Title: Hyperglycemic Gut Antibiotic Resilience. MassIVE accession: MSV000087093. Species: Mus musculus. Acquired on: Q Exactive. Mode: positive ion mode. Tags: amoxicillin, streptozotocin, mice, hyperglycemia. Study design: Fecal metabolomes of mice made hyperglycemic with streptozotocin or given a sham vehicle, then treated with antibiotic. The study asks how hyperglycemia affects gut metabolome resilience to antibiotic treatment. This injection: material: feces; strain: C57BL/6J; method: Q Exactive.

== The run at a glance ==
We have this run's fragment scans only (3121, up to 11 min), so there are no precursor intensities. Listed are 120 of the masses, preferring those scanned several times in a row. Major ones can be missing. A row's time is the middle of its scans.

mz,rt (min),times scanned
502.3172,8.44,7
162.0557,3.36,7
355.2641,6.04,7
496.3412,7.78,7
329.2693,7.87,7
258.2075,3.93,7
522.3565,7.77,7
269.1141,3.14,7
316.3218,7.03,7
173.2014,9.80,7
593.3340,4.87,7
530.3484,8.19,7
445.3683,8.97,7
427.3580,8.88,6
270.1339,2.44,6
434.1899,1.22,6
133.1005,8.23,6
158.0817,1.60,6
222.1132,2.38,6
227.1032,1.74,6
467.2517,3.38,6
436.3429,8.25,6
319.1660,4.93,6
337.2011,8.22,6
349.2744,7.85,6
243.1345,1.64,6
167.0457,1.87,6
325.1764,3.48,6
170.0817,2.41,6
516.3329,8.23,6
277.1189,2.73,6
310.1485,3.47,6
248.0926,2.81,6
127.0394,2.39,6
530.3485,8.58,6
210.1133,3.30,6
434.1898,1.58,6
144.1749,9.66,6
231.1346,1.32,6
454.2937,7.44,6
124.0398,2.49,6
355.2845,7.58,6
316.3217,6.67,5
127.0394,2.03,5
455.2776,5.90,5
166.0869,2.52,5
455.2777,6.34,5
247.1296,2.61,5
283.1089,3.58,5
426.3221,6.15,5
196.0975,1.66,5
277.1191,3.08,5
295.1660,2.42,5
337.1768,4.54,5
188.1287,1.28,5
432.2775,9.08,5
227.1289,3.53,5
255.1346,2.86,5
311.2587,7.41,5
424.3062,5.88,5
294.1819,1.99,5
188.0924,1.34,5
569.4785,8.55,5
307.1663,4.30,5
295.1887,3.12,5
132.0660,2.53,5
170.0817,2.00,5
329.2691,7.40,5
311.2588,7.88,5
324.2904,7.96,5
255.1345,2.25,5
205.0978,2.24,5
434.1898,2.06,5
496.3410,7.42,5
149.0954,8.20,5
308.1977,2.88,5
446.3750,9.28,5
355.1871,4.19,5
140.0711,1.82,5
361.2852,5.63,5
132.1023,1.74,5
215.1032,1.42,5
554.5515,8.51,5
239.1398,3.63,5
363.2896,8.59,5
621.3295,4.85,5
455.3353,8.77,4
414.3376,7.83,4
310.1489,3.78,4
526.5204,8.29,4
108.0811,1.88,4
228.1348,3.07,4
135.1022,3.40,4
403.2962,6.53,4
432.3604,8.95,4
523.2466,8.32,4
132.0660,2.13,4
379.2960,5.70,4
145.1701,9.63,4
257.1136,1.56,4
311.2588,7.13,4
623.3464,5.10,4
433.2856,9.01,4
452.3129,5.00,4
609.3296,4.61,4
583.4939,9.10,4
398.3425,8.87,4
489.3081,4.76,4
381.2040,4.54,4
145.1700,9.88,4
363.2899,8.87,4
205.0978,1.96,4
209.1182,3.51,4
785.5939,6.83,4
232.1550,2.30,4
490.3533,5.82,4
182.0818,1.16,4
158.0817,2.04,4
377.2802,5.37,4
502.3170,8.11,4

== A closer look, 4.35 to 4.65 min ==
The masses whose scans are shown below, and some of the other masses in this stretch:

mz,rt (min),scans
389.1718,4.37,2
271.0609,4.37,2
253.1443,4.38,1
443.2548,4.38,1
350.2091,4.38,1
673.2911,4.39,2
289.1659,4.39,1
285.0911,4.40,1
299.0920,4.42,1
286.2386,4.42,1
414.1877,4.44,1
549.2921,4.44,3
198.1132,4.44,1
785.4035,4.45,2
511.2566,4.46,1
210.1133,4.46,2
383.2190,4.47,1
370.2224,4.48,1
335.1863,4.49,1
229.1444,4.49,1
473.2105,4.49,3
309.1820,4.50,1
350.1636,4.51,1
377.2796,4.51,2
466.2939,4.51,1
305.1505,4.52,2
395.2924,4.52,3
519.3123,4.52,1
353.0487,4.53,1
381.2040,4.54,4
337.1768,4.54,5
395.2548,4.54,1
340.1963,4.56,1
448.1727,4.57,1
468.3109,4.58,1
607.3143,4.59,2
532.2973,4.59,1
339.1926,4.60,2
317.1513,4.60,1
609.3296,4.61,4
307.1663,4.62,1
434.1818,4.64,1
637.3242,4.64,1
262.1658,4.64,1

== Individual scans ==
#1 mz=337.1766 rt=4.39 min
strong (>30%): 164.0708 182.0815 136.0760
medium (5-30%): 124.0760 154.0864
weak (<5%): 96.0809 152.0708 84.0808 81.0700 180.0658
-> Tentative composition C17H25N2O5+. Another ion of the same compound would help confirm this. Confidence 0.65.
Fragment ions: 124.0760: C7H10NO+; 136.0760: C8H10NO+; 154.0864: C8H12NO2+; 164.0708: C9H10NO2+; 182.0815: C9H12NO3+

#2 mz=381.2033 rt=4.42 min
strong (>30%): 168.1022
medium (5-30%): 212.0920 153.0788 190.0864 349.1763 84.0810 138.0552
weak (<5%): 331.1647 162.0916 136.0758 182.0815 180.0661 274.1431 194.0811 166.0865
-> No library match. Ranked ion formulas (unconfirmed): C19H29N2O6+, score 0.38. Small ions: 138.0552 C7H8NO2+, 84.0810 C5H10N+.

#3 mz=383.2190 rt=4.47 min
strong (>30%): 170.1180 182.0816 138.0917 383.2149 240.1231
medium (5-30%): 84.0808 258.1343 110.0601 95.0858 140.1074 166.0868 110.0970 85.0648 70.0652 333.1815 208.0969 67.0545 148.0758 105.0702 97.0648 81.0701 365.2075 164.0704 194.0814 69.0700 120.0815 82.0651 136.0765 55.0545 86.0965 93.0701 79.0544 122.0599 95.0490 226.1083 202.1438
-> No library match. Ranked ion formulas (unconfirmed): C19H31N2O6+, score 0.88. The first would be C19H30N2O6 as [M+H]+. Under C19H31N2O6+: fragments: 365.2075 C19H29N2O5+, 333.1815 C18H25N2O4+, 258.1343 C12H20NO5+, 240.1231 C12H18NO4+, 226.1083 C11H16NO4+, 208.0969 C11H14NO3+, 202.1438 C10H20NO3+, 194.0814 C10H12NO3+, 182.0816 C9H12NO3+, 170.1180 C9H16NO2+, 166.0868 C9H12NO2+, 164.0704 C9H10NO2+, 148.0758 C9H10NO+, 140.1074 C8H14NO+, 138.0917 C8H12NO+, 136.0765 C8H10NO+, 122.0599 C7H8NO+, 120.0815 C8H10N+, 110.0970 C7H12N+, 110.0601 C6H8NO+, 105.0702 C8H9+, 97.0648 C6H9O+, 95.0858 C7H11+, 95.0490 C6H7O+, 93.0701 C7H9+, 86.0965 C5H12N+, 85.0648 C5H9O+, 84.0808 C5H10N+, 82.0651 C5H8N+, 81.0701 C6H9+, 79.0544 C6H7+, 70.0652 C4H8N+, 69.0700 C5H9+, 67.0545 C5H7+, 55.0545 C4H7+.

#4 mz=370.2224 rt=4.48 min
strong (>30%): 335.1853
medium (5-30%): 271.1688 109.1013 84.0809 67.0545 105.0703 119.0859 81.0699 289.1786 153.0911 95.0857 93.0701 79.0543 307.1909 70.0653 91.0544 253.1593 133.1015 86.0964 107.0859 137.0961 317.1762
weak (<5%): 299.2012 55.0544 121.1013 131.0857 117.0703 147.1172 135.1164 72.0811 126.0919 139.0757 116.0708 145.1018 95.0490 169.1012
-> Likely formula C19H28O6 ([M+NH4]+, ion C19H32NO6+). Confidence 0.71.
Fragment ions: 55.0544: C4H7+; 67.0545: C5H7+; 79.0543: C6H7+; 81.0699: C6H9+; 91.0544: C7H7+; 93.0701: C7H9+; 95.0857: C7H11+; 105.0703: C8H9+; 107.0859: C8H11+; 109.1013: C8H13+; 119.0859: C9H11+; 121.1013: C9H13+; 131.0857: C10H11+; 133.1015: C10H13+; 137.0961: C9H13O+; 153.0911: C9H13O2+; 253.1593: C18H21O+; 271.1688: C18H23O2+; 307.1909: C18H27O4+; 317.1762: C19H25O4+; 335.1853: C19H27O5+

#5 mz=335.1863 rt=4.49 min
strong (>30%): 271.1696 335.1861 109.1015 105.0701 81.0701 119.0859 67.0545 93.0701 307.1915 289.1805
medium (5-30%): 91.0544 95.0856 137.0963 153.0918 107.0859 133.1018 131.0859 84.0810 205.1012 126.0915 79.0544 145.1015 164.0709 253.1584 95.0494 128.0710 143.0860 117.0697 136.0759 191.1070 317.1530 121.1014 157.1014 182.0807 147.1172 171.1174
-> Comes out with scan 4, and together they fit one molecule, C19H28O6, as [M+NH4]+ there and [M+H-H2O]+ here. Without that clue: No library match. Formula: undetermined. Neutral losses: CO to 307.1915, CH2O2 to 289.1805, CH2O2 + H2O to 271.1696. Small ions: 171.1174 C13H15+, 157.1014 C12H13+, 153.0918 C9H13O2+, 147.1172 C11H15+, 145.1015 C11H13+, 143.0860 C11H11+, 137.0963 C9H13O+, 136.0759 C8H10NO+, 133.1018 C10H13+, 131.0859 C10H11+, 128.0710 C6H10NO2+, 126.0915 C7H12NO+, 121.1014 C9H13+, 119.0859 C9H11+, 117.0697 C9H9+, 109.1015 C8H13+, 107.0859 C8H11+, 105.0701 C8H9+, 95.0856 C7H11+, 95.0494 C6H7O+, 93.0701 C7H9+, 91.0544 C7H7+, 84.0810 C5H10N+, 81.0701 C6H9+, 79.0544 C6H7+, 67.0545 C5H7+.

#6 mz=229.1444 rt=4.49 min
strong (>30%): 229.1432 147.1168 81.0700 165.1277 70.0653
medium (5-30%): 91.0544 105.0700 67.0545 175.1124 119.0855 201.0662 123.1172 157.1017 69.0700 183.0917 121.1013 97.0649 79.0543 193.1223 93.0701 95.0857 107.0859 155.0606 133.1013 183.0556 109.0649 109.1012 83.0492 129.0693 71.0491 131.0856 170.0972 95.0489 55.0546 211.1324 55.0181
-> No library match. Formula: undetermined. Neutral losses: 2 H2O to 193.1223, 3 H2O to 175.1124, CH2O2 + H2O to 165.1277. Small ions: 170.0972 C12H12N+, 165.1277 C11H17O+, 123.1172 C9H15+, 121.1013 C9H13+, 109.1012 C8H13+, 109.0649 C7H9O+, 107.0859 C8H11+, 97.0649 C6H9O+, 95.0857 C7H11+, 93.0701 C7H9+, 83.0492 C5H7O+, 81.0700 C6H9+, 79.0543 C6H7+, 71.0491 C4H7O+, 70.0653 C4H8N+, 69.0700 C5H9+, 67.0545 C5H7+, 55.0546 C4H7+, 55.0181 C3H3O+.

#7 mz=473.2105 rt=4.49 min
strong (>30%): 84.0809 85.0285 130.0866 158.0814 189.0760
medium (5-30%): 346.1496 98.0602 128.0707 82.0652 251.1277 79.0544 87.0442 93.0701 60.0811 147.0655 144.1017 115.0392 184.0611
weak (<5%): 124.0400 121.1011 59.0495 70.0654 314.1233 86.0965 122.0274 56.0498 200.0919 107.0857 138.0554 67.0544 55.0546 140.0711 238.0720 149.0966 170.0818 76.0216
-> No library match. Ranked ion formulas (unconfirmed): C25H33N2O5S+, score 0.09. Small ions: 158.0814 C7H12NO3+, 147.0655 C6H11O4+, 130.0866 C6H12NO2+, 128.0707 C6H10NO2+, 115.0392 C5H7O3+, 98.0602 C5H8NO+, 93.0701 C7H9+, 87.0442 C4H7O2+, 85.0285 C4H5O2+, 84.0809 C5H10N+, 82.0652 C5H8N+, 79.0544 C6H7+, 60.0811 C3H10N+.

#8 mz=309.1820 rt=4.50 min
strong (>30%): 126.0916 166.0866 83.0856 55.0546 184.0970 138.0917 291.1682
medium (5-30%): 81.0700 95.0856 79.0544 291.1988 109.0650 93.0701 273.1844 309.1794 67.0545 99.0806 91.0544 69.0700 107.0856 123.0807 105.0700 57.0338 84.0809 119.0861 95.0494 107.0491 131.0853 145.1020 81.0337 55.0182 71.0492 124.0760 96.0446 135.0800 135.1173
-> Tentative composition C16H25N2O4+. Confidence 0.55.
Fragment ions: 55.0182: C3H3O+; 55.0546: C4H7+; 57.0338: C3H5O+; 67.0545: C5H7+; 69.0700: C5H9+; 71.0492: C4H7O+; 79.0544: C6H7+; 81.0337: C5H5O+; 81.0700: C6H9+; 83.0856: C6H11+; 84.0809: C5H10N+; 91.0544: C7H7+; 93.0701: C7H9+; 95.0494: C6H7O+; 95.0856: C7H11+; 96.0446: C5H6NO+; 99.0806: C6H11O+; 105.0700: C8H9+; 107.0491: C7H7O+; 107.0856: C8H11+; 109.0650: C7H9O+; 119.0861: C9H11+; 123.0807: C8H11O+; 124.0760: C7H10NO+; 126.0916: C7H12NO+; 131.0853: C10H11+; 135.0800: C9H11O+; 135.1173: C10H15+; 138.0917: C8H12NO+; 145.1020: C11H13+; 166.0866: C9H12NO2+; 184.0970: C9H14NO3+; 309.1794: precursor

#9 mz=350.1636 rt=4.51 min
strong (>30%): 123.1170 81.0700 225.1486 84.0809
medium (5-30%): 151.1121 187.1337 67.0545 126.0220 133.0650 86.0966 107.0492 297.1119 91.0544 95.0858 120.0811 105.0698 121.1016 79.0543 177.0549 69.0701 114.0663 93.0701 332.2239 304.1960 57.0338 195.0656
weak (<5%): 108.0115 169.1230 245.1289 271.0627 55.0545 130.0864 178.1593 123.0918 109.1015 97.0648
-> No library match. Ranked ion formulas (unconfirmed): C15H28NO6S+, score 0.80. The first would be C15H27NO6S as [M+H]+. Under C15H28NO6S+: assigned product ions: 225.1486 C13H21O3+, 187.1337 C10H19O3+, 178.1593 C12H20N+, 177.0549 C10H9O3+, 169.1230 C10H17O2+, 151.1121 C10H15O+, 133.0650 C9H9O+, 130.0864 C6H12NO2+, 126.0220 C2H8NO3S+, 123.1170 C9H15+, 121.1016 C9H13+, 120.0811 C8H10N+, 109.1015 C8H13+, 108.0115 C2H6NO2S+, 107.0492 C7H7O+, 105.0698 C8H9+, 97.0648 C6H9O+, 95.0858 C7H11+, 93.0701 C7H9+, 91.0544 C7H7+, 86.0966 C5H12N+, 84.0809 C5H10N+, 81.0700 C6H9+, 79.0543 C6H7+, 69.0701 C5H9+, 67.0545 C5H7+, 57.0338 C3H5O+, 55.0545 C4H7+.

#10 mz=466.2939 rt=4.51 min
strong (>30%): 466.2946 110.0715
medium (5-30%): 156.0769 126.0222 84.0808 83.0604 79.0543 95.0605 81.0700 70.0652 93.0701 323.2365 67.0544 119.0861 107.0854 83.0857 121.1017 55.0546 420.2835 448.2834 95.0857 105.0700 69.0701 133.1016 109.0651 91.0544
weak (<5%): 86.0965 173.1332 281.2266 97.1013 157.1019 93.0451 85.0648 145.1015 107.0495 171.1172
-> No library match. Formula: undetermined. Small ions: 173.1332 C13H17+, 157.1019 C12H13+, 156.0769 C6H10N3O2+, 133.1016 C10H13+, 121.1017 C9H13+, 119.0861 C9H11+, 110.0715 C5H8N3+, 109.0651 C7H9O+, 107.0854 C8H11+, 105.0700 C8H9+, 97.1013 C7H13+, 95.0857 C7H11+, 95.0605 C5H7N2+, 93.0701 C7H9+, 93.0451 C5H5N2+, 91.0544 C7H7+, 86.0965 C5H12N+, 85.0648 C5H9O+, 84.0808 C5H10N+, 83.0857 C6H11+, 83.0604 C4H7N2+, 81.0700 C6H9+, 79.0543 C6H7+, 70.0652 C4H8N+, 69.0701 C5H9+, 67.0544 C5H7+, 55.0546 C4H7+.

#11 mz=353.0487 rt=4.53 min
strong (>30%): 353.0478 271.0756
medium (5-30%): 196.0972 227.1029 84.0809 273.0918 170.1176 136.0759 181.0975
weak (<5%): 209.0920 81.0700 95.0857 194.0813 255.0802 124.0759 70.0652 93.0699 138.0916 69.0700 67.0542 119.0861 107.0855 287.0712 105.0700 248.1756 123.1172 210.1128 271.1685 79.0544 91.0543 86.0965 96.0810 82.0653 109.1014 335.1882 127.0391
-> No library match. Ranked ion formulas (unconfirmed): C11H17N2O7S2+, score 0.23. Neutral losses: SO3 to 273.0918. Small ions: 138.0916 C8H12NO+, 136.0759 C8H10NO+, 127.0391 C6H7O3+, 124.0759 C7H10NO+, 123.1172 C9H15+, 119.0861 C9H11+, 109.1014 C8H13+, 107.0855 C8H11+, 105.0700 C8H9+, 96.0810 C6H10N+, 95.0857 C7H11+, 93.0699 C7H9+, 91.0543 C7H7+, 86.0965 C5H12N+, 84.0809 C5H10N+, 82.0653 C5H8N+, 81.0700 C6H9+, 79.0544 C6H7+, 70.0652 C4H8N+, 69.0700 C5H9+, 67.0542 C5H7+.

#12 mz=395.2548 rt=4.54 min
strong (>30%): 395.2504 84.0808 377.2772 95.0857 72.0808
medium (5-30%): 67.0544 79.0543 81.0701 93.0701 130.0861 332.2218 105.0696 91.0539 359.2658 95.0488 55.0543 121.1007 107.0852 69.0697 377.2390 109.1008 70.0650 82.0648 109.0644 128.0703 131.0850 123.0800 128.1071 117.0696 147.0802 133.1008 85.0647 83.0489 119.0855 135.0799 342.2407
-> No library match. Formula: undetermined. Small ions: 133.1008 C10H13+, 128.1071 C7H14NO+, 121.1007 C9H13+, 119.0855 C9H11+, 117.0696 C9H9+, 109.1008 C8H13+, 107.0852 C8H11+, 105.0696 C8H9+, 95.0857 C7H11+, 93.0701 C7H9+, 91.0539 C7H7+, 85.0647 C5H9O+, 84.0808 C5H10N+, 82.0648 C5H8N+, 81.0701 C6H9+, 79.0543 C6H7+, 72.0808 C4H10N+, 70.0650 C4H8N+, 69.0697 C5H9+, 67.0544 C5H7+, 55.0543 C4H7+.

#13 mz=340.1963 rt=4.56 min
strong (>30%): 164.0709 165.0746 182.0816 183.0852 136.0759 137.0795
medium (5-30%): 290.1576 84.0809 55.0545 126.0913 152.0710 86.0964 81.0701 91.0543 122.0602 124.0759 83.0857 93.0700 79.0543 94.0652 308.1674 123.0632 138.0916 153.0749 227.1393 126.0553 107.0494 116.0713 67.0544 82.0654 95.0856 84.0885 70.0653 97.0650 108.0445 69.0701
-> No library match. Formula: undetermined. Small ions: 152.0710 C8H10NO2+, 138.0916 C8H12NO+, 136.0759 C8H10NO+, 126.0913 C7H12NO+, 126.0553 C6H8NO2+, 124.0759 C7H10NO+, 122.0602 C7H8NO+, 116.0713 C5H10NO2+, 108.0445 C6H6NO+, 107.0494 C7H7O+, 97.0650 C6H9O+, 95.0856 C7H11+, 94.0652 C6H8N+, 93.0700 C7H9+, 91.0543 C7H7+, 86.0964 C5H12N+, 84.0809 C5H10N+, 83.0857 C6H11+, 82.0654 C5H8N+, 81.0701 C6H9+, 79.0543 C6H7+, 70.0653 C4H8N+, 69.0701 C5H9+, 67.0544 C5H7+, 55.0545 C4H7+.

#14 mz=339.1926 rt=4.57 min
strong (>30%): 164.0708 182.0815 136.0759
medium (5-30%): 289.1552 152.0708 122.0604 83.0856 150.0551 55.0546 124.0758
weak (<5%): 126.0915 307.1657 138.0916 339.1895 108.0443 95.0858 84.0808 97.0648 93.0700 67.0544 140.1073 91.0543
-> Formula C17H26N2O5 ([M+H]+), rings plus double bonds: 6. No structure assigned.
Fragment ions: 55.0546: C4H7+; 83.0856: C6H11+; 122.0604: C7H8NO+; 124.0758: C7H10NO+; 126.0915: C7H12NO+; 136.0759: C8H10NO+; 138.0916: C8H12NO+; 150.0551: C8H8NO2+; 152.0708: C8H10NO2+; 164.0708: C9H10NO2+; 182.0815: C9H12NO3+; 289.1552: C16H21N2O3+; 307.1657: C16H23N2O4+; 339.1895: precursor

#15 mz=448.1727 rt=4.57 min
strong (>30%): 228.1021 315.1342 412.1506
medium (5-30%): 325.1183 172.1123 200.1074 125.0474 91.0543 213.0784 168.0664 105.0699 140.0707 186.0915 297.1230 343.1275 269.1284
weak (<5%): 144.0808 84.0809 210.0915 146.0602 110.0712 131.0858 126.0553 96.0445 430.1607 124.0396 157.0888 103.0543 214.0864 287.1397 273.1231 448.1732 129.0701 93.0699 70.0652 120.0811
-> Level 4: C21H25N3O8 | [M+H]+.
Fragment ions: 84.0809: C5H10N+; 91.0543: C7H7+; 105.0699: C8H9+; 110.0712: C5H8N3+; 125.0474: C6H7NO2+•; 140.0707: C7H10NO2+; 144.0808: C10H10N+; 146.0602: C9H8NO+; 168.0664: C8H10NO3+; 172.1123: C12H14N+; 186.0915: C12H12NO+; 200.1074: C13H14NO+; 210.0915: C14H12NO+; 228.1021: C14H14NO2+; 269.1284: C16H17N2O2+; 297.1230: C17H17N2O3+; 315.1342: C17H19N2O4+; 325.1183: C18H17N2O4+; 412.1506: C21H22N3O6+; 448.1732: precursor

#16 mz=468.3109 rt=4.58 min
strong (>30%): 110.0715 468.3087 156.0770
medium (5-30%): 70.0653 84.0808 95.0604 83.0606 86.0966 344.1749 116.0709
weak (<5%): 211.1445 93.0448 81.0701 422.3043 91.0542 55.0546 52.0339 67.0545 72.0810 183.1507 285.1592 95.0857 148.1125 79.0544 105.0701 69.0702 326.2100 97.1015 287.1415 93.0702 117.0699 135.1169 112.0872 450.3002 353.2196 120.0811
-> Tentative composition C22H47NO7P+. The call may need more than this one scan.

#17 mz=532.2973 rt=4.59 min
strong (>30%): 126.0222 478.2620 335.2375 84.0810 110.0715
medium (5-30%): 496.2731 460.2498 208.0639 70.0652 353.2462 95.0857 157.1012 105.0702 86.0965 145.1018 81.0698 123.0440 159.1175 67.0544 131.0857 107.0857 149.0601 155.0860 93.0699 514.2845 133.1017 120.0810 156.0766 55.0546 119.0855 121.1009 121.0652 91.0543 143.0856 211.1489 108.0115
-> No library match. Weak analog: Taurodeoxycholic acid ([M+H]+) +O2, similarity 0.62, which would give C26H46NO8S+. Ranked ion formulas (unconfirmed): C27H42N5O4S+, score 0.08. Small ions: 159.1175 C12H15+, 157.1012 C12H13+, 156.0766 C6H10N3O2+, 155.0860 C12H11+, 145.1018 C11H13+, 143.0856 C11H11+, 133.1017 C10H13+, 131.0857 C10H11+, 123.0440 C7H7O2+, 121.1009 C9H13+, 121.0652 C8H9O+, 120.0810 C8H10N+, 119.0855 C9H11+, 110.0715 C5H8N3+, 107.0857 C8H11+, 105.0702 C8H9+, 95.0857 C7H11+, 93.0699 C7H9+, 91.0543 C7H7+, 86.0965 C5H12N+, 84.0810 C5H10N+, 81.0698 C6H9+, 70.0652 C4H8N+, 67.0544 C5H7+, 55.0546 C4H7+.

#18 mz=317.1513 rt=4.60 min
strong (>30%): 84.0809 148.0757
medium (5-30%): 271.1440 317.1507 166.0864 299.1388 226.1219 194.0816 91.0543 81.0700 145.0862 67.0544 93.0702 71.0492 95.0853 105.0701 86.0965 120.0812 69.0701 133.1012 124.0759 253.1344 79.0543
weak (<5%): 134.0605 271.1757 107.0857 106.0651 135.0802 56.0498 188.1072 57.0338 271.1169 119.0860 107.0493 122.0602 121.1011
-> Likely formula C17H20N2O4 ([M+H]+, ion C17H21N2O4+). A better scan would help confirm this. Confidence 0.75.
Candidates for C17H20N2O4 [M+H]+, with the chance of each: 11% Cc1c(C=O)[nH]c(Cc2[nH]c(C=O)c(C)c2CCC(=O)O)c1C (in silico); 89% other
Fragment ions: 56.0498: C3H6N+; 57.0338: C3H5O+; 67.0544: C5H7+; 69.0701: C5H9+; 71.0492: C4H7O+; 79.0543: C6H7+; 81.0700: C6H9+; 84.0809: C5H10N+; 86.0965: C5H12N+; 91.0543: C7H7+; 93.0702: C7H9+; 95.0853: C7H11+; 105.0701: C8H9+; 106.0651: C7H8N+; 107.0857: C8H11+; 119.0860: C9H11+; 120.0812: C8H10N+; 124.0759: C7H10NO+; 133.1012: C10H13+; 134.0605: C8H8NO+; 135.0802: C9H11O+; 145.0862: C7H13O3+; 148.0757: C9H10NO+; 166.0864: C9H12NO2+; 188.1072: C12H14NO+; 194.0816: C10H12NO3+; 253.1344: C16H17N2O+; 271.1440: C16H19N2O2+; 299.1388: C17H19N2O3+; 317.1507: precursor

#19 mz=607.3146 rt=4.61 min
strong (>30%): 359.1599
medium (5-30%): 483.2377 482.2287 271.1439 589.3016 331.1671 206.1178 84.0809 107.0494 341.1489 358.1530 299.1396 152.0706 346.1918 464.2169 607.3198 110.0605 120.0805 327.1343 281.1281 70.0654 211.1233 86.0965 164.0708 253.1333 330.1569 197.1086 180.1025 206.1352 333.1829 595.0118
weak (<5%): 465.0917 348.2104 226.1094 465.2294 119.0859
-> Tentative composition C33H43N4O7+. Confidence 0.53.
Fragment ions: 70.0654: C4H8N+; 84.0809: C5H10N+; 86.0965: C5H12N+; 107.0494: C7H7O+; 110.0605: C6H8NO+; 119.0859: C9H11+; 120.0805: C8H10N+; 152.0706: C8H10NO2+; 164.0708: C9H10NO2+; 180.1025: C10H14NO2+; 197.1086: C13H13N2+; 206.1178: C12H16NO2+; 211.1233: C14H15N2+; 253.1333: C16H17N2O+; 271.1439: C16H19N2O2+; 281.1281: C17H17N2O2+; 299.1396: C17H19N2O3+; 327.1343: C18H19N2O4+; 331.1671: C18H23N2O4+; 341.1489: C19H21N2O4+; 346.1918: C22H24N3O+; 358.1530: C19H22N2O5+•; 359.1599: C19H23N2O5+; 464.2169: C26H30N3O5+; 465.2294: C28H33O6+; 482.2287: C26H32N3O6+; 483.2377: C28H35O7+; 589.3016: C33H41N4O6+; 607.3198: precursor

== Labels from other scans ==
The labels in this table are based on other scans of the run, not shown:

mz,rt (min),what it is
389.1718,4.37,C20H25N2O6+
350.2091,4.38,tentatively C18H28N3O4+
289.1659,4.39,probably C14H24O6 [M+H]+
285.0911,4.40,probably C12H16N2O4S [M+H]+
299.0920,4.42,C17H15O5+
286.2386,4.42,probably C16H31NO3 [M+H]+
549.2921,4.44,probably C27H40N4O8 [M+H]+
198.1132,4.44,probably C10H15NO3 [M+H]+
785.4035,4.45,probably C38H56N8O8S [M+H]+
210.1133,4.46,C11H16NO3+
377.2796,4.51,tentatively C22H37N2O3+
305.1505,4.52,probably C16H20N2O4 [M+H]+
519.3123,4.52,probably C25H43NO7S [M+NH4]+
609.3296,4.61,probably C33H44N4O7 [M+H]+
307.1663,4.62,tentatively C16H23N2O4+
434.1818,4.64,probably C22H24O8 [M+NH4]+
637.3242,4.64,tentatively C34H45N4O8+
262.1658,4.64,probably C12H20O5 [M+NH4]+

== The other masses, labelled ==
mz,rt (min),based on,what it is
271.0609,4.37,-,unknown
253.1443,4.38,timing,probably [M+H-2H2O]+ of the molecule that gives 289.1659 (C14H24O6)
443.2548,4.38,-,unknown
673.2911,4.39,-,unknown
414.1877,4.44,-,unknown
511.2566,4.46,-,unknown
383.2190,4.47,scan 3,unknown
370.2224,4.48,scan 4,probably C19H28O6 [M+NH4]+
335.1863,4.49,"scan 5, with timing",probably [M+H-H2O]+ of the molecule that gives 370.2224 (C19H28O6)
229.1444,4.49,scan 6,unknown
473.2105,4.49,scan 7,unknown
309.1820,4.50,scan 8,tentatively C16H25N2O4+
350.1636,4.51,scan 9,unknown
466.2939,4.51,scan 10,unknown
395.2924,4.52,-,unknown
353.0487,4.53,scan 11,unknown
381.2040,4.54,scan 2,unknown
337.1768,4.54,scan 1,tentatively C17H25N2O5+
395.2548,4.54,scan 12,unknown
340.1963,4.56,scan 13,unknown
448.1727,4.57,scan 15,probably C21H25N3O8 [M+H]+
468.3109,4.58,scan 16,tentatively C22H47NO7P+
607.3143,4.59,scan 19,tentatively C33H43N4O7+
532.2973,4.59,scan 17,unknown
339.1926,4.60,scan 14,probably C17H26N2O5 [M+H]+
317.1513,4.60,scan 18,probably C17H20N2O4 [M+H]+

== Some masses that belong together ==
- At 4.39 min, 2 masses probably come from one molecule, C14H24O6: 289.1659 [M+H]+ and 253.1443 [M+H-2H2O]+.
- At 4.48 min, 2 masses probably come from one molecule, C19H28O6: 370.2224 [M+NH4]+ and 335.1863 [M+H-H2O]+.